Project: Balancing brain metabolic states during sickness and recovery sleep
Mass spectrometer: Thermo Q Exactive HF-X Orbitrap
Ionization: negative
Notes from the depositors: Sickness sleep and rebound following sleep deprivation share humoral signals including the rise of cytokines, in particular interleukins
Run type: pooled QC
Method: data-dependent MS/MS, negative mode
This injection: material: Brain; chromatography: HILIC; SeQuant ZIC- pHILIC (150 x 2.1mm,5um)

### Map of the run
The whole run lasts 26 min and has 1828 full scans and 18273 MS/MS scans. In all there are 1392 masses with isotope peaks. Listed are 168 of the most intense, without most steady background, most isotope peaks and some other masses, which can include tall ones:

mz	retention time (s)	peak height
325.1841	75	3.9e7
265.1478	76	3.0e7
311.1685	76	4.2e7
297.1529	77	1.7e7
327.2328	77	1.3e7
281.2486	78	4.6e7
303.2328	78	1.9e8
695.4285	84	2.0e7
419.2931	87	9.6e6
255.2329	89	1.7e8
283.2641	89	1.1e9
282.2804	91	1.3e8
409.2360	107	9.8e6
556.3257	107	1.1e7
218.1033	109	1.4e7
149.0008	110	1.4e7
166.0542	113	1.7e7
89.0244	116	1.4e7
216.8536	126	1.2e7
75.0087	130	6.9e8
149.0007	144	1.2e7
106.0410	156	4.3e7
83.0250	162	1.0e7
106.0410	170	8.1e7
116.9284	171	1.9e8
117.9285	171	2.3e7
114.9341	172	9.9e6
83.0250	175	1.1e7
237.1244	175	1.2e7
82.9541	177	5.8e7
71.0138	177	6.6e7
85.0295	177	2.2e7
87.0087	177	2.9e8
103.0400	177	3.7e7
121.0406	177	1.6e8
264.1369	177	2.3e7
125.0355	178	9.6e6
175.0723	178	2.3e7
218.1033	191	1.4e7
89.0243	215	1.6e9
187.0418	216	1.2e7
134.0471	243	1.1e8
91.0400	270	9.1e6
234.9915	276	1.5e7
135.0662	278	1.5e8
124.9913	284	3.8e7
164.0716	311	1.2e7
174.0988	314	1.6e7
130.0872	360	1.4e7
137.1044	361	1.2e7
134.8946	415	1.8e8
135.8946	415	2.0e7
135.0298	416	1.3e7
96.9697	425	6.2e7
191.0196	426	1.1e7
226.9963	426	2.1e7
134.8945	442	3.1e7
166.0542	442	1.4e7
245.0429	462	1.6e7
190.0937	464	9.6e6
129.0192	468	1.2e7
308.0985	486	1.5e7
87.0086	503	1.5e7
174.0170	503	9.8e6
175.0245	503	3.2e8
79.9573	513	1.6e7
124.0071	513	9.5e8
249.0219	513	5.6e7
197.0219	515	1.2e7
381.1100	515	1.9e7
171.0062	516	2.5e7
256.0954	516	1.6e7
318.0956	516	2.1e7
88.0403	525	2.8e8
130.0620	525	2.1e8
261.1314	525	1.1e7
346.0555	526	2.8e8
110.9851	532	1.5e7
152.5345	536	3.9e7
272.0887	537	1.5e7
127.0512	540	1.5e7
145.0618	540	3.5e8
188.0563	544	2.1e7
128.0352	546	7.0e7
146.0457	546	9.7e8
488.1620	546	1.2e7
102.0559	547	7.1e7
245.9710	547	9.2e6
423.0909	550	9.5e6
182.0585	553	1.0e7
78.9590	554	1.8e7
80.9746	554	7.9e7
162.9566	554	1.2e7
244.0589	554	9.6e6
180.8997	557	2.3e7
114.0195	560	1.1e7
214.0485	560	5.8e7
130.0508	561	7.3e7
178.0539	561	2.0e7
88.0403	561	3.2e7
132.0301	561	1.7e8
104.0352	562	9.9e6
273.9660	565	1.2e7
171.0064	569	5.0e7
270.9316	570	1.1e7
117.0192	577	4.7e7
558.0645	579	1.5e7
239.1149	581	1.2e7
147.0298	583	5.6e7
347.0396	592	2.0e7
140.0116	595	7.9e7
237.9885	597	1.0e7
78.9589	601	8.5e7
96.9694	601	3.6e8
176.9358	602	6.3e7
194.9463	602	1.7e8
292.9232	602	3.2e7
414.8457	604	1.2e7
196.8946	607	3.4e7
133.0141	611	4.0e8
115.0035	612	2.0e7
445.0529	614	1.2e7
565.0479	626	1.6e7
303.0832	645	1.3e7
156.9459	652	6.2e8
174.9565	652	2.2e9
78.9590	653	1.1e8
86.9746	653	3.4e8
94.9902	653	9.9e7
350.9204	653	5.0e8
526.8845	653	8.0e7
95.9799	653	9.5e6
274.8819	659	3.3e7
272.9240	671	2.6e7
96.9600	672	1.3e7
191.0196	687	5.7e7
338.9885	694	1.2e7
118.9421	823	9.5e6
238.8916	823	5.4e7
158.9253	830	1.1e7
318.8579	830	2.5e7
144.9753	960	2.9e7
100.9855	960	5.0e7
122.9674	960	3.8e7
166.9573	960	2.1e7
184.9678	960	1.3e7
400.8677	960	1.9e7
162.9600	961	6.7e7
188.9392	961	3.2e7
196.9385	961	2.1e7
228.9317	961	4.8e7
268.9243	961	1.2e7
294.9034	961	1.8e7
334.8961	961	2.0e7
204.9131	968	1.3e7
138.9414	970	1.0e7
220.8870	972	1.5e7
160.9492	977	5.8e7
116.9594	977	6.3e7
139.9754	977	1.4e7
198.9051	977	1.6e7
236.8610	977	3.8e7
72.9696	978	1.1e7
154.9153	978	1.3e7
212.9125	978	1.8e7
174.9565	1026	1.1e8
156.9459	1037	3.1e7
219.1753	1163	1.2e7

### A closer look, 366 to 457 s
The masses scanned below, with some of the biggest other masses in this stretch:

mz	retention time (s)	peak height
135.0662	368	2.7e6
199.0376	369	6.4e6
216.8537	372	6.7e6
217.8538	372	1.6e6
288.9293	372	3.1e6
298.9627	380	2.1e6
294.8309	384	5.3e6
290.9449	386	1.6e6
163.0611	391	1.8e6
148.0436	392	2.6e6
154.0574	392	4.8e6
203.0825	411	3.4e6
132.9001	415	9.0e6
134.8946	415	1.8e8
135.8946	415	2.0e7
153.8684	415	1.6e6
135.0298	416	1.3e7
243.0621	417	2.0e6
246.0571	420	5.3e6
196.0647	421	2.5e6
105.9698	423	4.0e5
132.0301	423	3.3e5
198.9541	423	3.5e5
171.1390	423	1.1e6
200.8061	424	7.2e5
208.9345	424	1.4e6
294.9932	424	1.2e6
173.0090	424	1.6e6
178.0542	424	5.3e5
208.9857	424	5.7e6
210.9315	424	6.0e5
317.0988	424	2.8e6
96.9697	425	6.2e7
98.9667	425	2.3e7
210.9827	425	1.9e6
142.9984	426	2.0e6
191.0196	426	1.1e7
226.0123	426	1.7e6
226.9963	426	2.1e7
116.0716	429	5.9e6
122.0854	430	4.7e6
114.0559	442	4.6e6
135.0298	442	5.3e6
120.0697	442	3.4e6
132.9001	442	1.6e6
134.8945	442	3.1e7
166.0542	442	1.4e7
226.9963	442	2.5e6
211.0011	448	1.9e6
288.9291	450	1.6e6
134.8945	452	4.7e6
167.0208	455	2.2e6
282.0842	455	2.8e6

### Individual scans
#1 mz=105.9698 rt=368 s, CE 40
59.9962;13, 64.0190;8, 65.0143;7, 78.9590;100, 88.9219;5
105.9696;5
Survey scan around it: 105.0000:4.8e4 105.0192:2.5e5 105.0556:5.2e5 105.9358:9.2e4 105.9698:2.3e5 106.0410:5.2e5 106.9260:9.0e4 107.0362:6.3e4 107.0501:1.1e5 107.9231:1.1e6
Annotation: Losses from the precursor: HCN to 78.9590. No confident formula. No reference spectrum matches. The spectrum may be mixed.

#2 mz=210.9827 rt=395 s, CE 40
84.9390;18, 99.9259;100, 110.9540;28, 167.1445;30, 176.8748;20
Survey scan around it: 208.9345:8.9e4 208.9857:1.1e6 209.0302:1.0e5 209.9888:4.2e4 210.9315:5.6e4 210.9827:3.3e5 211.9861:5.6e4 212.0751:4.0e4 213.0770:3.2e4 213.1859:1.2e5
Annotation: Likely inorganic or metal-containing ion. (p = 0.80)

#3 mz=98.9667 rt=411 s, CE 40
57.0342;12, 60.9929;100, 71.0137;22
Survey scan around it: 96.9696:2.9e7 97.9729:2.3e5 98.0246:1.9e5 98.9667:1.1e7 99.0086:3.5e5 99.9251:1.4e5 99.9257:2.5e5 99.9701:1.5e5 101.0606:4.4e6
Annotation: CH2ClO3-; most likely CH3ClO3 as [M-H]-. No structure assigned. The selected precursor is its M+2 isotope peak. (p = 0.72)

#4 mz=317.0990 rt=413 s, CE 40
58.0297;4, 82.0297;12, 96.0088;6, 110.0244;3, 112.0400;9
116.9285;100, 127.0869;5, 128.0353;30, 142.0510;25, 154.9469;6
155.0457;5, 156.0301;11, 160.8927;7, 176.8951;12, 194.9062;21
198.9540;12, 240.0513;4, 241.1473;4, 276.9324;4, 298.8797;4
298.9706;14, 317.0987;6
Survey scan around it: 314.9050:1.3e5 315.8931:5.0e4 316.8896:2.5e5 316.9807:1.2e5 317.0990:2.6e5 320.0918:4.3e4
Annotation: Composition C12H17N2O8-; not identified further. This scan alone may not settle the call. Some main peaks are unassigned, so the spectrum may be mixed. The spectrum may be mixed.

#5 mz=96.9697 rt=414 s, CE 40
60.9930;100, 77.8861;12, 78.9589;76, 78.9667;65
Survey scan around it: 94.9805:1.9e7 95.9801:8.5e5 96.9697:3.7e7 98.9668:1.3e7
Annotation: Losses from the precursor: H2O to 78.9589, HCl to 60.9930. Assigned ions: 78.9589 CClO2-, 60.9930 CHO3-. [M-H]- of CH3ClO3; best candidate, uncertain: chloromethanetriol, OC(O)(O)Cl. (p = 0.56).
Structure candidates, most likely first: chloromethanetriol, OC(O)(O)Cl as [M-H]- (56%) | Carbonic acid, O=C(O)O as [M+Cl]- (15%) | not listed (29%)

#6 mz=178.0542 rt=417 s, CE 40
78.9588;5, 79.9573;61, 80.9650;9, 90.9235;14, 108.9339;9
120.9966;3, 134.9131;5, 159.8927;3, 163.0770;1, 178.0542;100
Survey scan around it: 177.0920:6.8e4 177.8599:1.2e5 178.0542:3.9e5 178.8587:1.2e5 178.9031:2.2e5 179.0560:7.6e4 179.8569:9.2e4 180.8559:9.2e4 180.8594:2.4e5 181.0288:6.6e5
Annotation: No confident formula. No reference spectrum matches.

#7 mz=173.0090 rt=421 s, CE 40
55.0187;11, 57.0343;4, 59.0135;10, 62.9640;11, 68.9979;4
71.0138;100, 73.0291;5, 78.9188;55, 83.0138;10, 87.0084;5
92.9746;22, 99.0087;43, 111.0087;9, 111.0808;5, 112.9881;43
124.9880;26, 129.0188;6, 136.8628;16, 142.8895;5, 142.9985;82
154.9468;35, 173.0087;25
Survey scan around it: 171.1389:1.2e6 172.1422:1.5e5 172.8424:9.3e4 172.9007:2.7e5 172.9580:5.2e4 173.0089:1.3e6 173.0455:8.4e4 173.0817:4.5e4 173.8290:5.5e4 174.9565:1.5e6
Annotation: Assigned ions: 142.9985 C5H3O5-, 71.0138 C3H3O2-. Composition C6H5O6-; not identified further. (p = 1.00)

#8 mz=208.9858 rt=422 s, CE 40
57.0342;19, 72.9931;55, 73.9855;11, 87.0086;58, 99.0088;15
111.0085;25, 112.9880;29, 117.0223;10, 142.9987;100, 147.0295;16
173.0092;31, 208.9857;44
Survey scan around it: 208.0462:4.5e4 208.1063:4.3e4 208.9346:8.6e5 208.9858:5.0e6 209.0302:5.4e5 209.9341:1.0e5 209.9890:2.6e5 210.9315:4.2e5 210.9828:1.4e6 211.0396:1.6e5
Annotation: Losses from the precursor: HCl to 173.0092. Assigned ions: 173.0092 C6H5O6-, 142.9987 C5H3O5-, 112.9880 C4HO4-, 111.0085 C5H3O3-, 87.0086 C3H3O3-, 72.9931 C2HO3-. Tentative composition C6H6ClO6-. (p = 0.59).
Structure candidates, most likely first: O=C1OC(Cl)(C(O)CO)C(O)=C1O as [M-H]- (8%) | O=C1OC(C(O)CO)C(OCl)=C1O as [M-H]- (in silico) (4%) | Dehydroascorbic acid, O=C1OC(C(O)CO)C(=O)C1=O as [M+Cl]- (3%) | not listed (85%)

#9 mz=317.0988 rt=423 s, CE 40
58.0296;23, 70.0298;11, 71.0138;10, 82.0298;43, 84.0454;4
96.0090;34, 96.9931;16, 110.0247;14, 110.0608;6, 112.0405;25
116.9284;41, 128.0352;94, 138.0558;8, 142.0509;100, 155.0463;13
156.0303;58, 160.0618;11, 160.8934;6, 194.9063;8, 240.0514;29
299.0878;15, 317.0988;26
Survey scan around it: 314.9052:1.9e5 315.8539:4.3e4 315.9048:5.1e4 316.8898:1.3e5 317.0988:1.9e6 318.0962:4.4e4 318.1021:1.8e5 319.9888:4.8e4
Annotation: Fragments: 240.0514 C10H10NO6-, 156.0303 C6H6NO4-, 142.0509 C6H8NO3-, 128.0352 C5H6NO3-, 96.0090 C4H2NO2-, 82.0298 C4H4NO-. C12H17N2O8-; most likely C12H18N2O8 as [M-H]-. No structure assigned. (p = 0.97)

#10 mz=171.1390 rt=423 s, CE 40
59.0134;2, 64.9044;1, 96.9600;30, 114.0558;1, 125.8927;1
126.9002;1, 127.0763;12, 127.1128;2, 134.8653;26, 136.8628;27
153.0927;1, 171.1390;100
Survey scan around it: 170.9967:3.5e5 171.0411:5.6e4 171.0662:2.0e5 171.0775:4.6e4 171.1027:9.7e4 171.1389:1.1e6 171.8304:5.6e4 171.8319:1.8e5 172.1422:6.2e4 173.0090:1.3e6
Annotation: Fragment formulas: 127.1128 C8H15O-, 127.0763 C7H11O2-, 59.0134 C2H3O2-. C10H19O2-; most likely C10H20O2 as [M-H]-. No structure assigned.

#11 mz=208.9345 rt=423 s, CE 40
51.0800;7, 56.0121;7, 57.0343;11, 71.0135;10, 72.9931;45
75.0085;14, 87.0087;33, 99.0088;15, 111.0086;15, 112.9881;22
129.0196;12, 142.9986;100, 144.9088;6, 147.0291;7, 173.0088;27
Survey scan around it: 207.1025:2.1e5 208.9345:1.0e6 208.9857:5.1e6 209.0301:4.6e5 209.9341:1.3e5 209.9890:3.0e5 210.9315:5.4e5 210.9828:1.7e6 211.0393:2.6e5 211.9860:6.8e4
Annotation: No confident formula. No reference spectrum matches. The spectrum may be mixed.

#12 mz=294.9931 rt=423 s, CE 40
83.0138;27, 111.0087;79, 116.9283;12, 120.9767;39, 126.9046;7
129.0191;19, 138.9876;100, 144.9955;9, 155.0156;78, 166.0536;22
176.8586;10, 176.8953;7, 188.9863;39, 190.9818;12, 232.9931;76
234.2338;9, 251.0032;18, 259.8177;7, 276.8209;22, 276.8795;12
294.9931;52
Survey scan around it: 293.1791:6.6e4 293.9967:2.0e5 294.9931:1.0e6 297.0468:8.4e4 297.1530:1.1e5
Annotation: Likely inorganic or metal-containing ion. This scan alone may not settle the call. (p = 0.78)

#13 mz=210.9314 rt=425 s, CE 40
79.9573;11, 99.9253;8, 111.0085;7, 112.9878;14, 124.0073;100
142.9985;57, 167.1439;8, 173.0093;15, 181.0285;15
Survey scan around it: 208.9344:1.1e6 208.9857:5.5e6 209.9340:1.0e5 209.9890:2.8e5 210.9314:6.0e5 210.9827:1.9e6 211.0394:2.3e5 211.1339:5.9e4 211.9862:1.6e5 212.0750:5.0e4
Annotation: No confident formula. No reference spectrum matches. The spectrum may be mixed.

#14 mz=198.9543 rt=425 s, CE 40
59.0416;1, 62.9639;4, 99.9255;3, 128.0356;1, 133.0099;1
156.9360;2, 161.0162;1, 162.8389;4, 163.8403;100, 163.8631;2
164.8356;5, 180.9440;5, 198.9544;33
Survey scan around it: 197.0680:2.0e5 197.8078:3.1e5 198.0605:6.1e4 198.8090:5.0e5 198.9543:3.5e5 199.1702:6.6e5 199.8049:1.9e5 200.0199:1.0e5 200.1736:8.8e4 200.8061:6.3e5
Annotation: Likely inorganic or metal-containing ion. (p = 0.80) The spectrum may be mixed.

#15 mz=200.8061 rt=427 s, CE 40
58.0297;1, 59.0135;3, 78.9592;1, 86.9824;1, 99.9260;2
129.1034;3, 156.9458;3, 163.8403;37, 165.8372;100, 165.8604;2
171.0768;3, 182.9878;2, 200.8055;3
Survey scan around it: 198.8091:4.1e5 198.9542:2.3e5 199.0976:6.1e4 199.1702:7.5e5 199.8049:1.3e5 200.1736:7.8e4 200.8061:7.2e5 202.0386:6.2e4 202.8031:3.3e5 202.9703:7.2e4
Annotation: Likely inorganic or metal-containing ion. (p = 0.80)

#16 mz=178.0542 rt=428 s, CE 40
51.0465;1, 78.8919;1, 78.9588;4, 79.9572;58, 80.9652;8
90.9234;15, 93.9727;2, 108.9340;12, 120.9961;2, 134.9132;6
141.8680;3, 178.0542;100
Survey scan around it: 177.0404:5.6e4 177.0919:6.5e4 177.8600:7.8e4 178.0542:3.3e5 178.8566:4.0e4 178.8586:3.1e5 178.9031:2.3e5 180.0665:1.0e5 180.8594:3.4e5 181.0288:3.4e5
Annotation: C6H12NO3S-; most likely C6H13NO3S as [M-H]-. No structure assigned. (p = 0.81).
Structure candidates for C6H13NO3S [M-H]-, most likely first: 3-(prop-2-enylamino)propane-1-sulfonic acid, C=CCNCCCS(=O)(=O)O (29%) | Cyclamate, O=S(=O)(O)NC1CCCCC1 (12%) | not listed (59%)

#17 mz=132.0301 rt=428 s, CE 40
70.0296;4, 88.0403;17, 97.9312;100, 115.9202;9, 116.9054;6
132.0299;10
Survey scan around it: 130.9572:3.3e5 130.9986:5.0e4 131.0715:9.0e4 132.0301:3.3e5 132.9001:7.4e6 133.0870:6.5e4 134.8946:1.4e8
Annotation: Losses from the precursor: CO2 to 88.0403. Peaks explained: 88.0403 C3H6NO2-, 70.0296 C3H4NO-. Composition C4H6NO4-; not identified further. Some main peaks are unassigned, so the spectrum may be mixed.

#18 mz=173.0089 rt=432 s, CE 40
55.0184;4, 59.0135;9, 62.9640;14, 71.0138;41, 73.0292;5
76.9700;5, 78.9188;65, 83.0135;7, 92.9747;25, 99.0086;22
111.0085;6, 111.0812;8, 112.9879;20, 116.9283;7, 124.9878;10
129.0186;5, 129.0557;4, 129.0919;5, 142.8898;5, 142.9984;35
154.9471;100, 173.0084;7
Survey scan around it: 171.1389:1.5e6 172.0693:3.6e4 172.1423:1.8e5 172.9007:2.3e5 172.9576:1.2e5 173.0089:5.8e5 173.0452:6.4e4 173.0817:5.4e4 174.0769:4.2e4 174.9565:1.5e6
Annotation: Comes out with scan 8, which has this ion among its fragments, so it may be a piece formed before the scan. From this scan alone: Losses from the precursor: CH2O to 142.9984, C2H4O2 to 112.9879, C2H2O3 to 99.0086. Fragments: 142.9984 C5H3O5-, 112.9879 C4HO4-, 99.0086 C4H3O3-, 83.0135 C4H3O2-, 71.0138 C3H3O2-, 59.0135 C2H3O2-. Composition C6H5O6-; not identified further. Some main peaks are unassigned, so the spectrum may be mixed.

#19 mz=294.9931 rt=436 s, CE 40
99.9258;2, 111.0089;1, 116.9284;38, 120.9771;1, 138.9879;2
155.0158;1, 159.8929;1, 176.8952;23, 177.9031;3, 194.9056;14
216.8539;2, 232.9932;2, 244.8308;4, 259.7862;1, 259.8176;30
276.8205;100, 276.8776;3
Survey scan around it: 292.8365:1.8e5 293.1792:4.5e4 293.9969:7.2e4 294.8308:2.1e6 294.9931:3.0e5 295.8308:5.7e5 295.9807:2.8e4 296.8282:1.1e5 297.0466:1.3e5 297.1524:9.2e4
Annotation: Likely inorganic or metal-containing ion. (p = 0.80) The spectrum may be mixed.

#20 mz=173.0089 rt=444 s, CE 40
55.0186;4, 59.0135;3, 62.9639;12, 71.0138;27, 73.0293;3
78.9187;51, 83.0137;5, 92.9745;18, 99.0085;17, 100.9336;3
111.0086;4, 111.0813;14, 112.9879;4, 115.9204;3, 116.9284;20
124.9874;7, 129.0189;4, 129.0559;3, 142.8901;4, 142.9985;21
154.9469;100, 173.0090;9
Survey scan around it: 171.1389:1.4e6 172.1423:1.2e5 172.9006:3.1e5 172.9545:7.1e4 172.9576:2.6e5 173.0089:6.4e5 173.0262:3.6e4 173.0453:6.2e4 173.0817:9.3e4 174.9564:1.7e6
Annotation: This mass peaks at the same time as that of scan 8, whose fragments include this mass, so it may be a piece broken off in the ion source. From this scan alone: Fragment formulas: 142.9985 C5H3O5-, 99.0085 C4H3O3-, 71.0138 C3H3O2-. C6H5O6-; most likely C6H6O6 as [M-H]-. No structure assigned. Some main peaks are unassigned, so the spectrum may be mixed. The spectrum may be mixed.

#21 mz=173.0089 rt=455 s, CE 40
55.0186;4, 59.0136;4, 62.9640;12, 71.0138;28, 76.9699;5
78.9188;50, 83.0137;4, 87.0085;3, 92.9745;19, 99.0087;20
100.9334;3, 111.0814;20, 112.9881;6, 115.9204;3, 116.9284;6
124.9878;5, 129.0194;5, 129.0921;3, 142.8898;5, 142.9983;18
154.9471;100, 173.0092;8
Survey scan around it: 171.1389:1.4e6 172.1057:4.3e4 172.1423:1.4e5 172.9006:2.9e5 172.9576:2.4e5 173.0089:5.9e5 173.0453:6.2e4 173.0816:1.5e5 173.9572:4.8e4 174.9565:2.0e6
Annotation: This mass peaks at the same time as that of scan 8, which has this ion among its fragments, so it may be a piece broken off in the ion source. From this scan alone: Peaks explained: 142.9983 C5H3O5-, 112.9881 C4HO4-, 99.0087 C4H3O3-, 71.0138 C3H3O2-. C6H5O6-; most likely C6H6O6 as [M-H]-. No structure assigned. Some main peaks are unassigned, so the spectrum may be mixed. The spectrum may be mixed.

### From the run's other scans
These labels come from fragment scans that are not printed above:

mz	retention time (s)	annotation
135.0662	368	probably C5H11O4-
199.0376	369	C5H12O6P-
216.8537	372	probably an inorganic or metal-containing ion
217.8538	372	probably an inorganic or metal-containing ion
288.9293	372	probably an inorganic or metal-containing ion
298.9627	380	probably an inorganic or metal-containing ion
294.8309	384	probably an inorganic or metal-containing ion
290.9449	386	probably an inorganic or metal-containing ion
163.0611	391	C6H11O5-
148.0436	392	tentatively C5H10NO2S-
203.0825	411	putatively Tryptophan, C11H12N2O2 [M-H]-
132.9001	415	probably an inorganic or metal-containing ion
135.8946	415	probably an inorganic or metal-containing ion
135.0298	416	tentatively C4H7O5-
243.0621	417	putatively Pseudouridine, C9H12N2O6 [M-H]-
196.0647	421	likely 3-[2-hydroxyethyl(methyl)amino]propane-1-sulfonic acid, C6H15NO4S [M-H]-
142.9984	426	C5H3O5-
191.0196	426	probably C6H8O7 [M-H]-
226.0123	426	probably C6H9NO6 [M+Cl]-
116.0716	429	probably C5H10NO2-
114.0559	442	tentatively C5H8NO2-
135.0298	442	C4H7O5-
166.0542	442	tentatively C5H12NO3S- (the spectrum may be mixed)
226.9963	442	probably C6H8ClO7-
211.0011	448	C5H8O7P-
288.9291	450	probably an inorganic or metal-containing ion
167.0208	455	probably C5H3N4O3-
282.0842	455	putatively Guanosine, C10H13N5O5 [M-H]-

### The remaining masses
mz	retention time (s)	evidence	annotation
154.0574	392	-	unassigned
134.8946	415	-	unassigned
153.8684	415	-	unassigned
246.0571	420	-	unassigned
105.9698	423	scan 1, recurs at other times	unassigned (perhaps background, or a peak's tail)
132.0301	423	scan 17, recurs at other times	probably C4H6NO4- (the spectrum may be mixed) (perhaps background, or a peak's tail)
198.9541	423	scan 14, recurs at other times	probably an inorganic or metal-containing ion (perhaps background, or a peak's tail)
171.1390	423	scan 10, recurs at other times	probably C10H20O2 [M-H]- (perhaps background, or a peak's tail)
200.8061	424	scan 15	probably an inorganic or metal-containing ion
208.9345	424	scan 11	unassigned
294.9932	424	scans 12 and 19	probably an inorganic or metal-containing ion
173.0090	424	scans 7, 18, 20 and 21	probably C6H6O6 [M-H]- (the spectrum may be mixed)
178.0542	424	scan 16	probably C6H13NO3S [M-H]-
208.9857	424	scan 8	tentatively C6H6ClO6-
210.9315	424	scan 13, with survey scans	probably an isotope peak of 208.9345
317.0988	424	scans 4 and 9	probably C12H18N2O8 [M-H]-
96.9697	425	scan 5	tentatively chloromethanetriol, CH3ClO3 [M-H]-
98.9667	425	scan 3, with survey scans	probably an isotope peak of 96.9697
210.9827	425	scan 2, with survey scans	probably an isotope peak of 208.9857
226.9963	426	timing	probably [M+Cl]- of the molecule that gives 191.0196 (C6H8O7)
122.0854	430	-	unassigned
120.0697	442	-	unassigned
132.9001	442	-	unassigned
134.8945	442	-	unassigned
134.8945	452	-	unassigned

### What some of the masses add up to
- At 426 s, 2 masses probably come from one molecule, C6H8O7: 191.0196 [M-H]- and 226.9963 [M+Cl]-.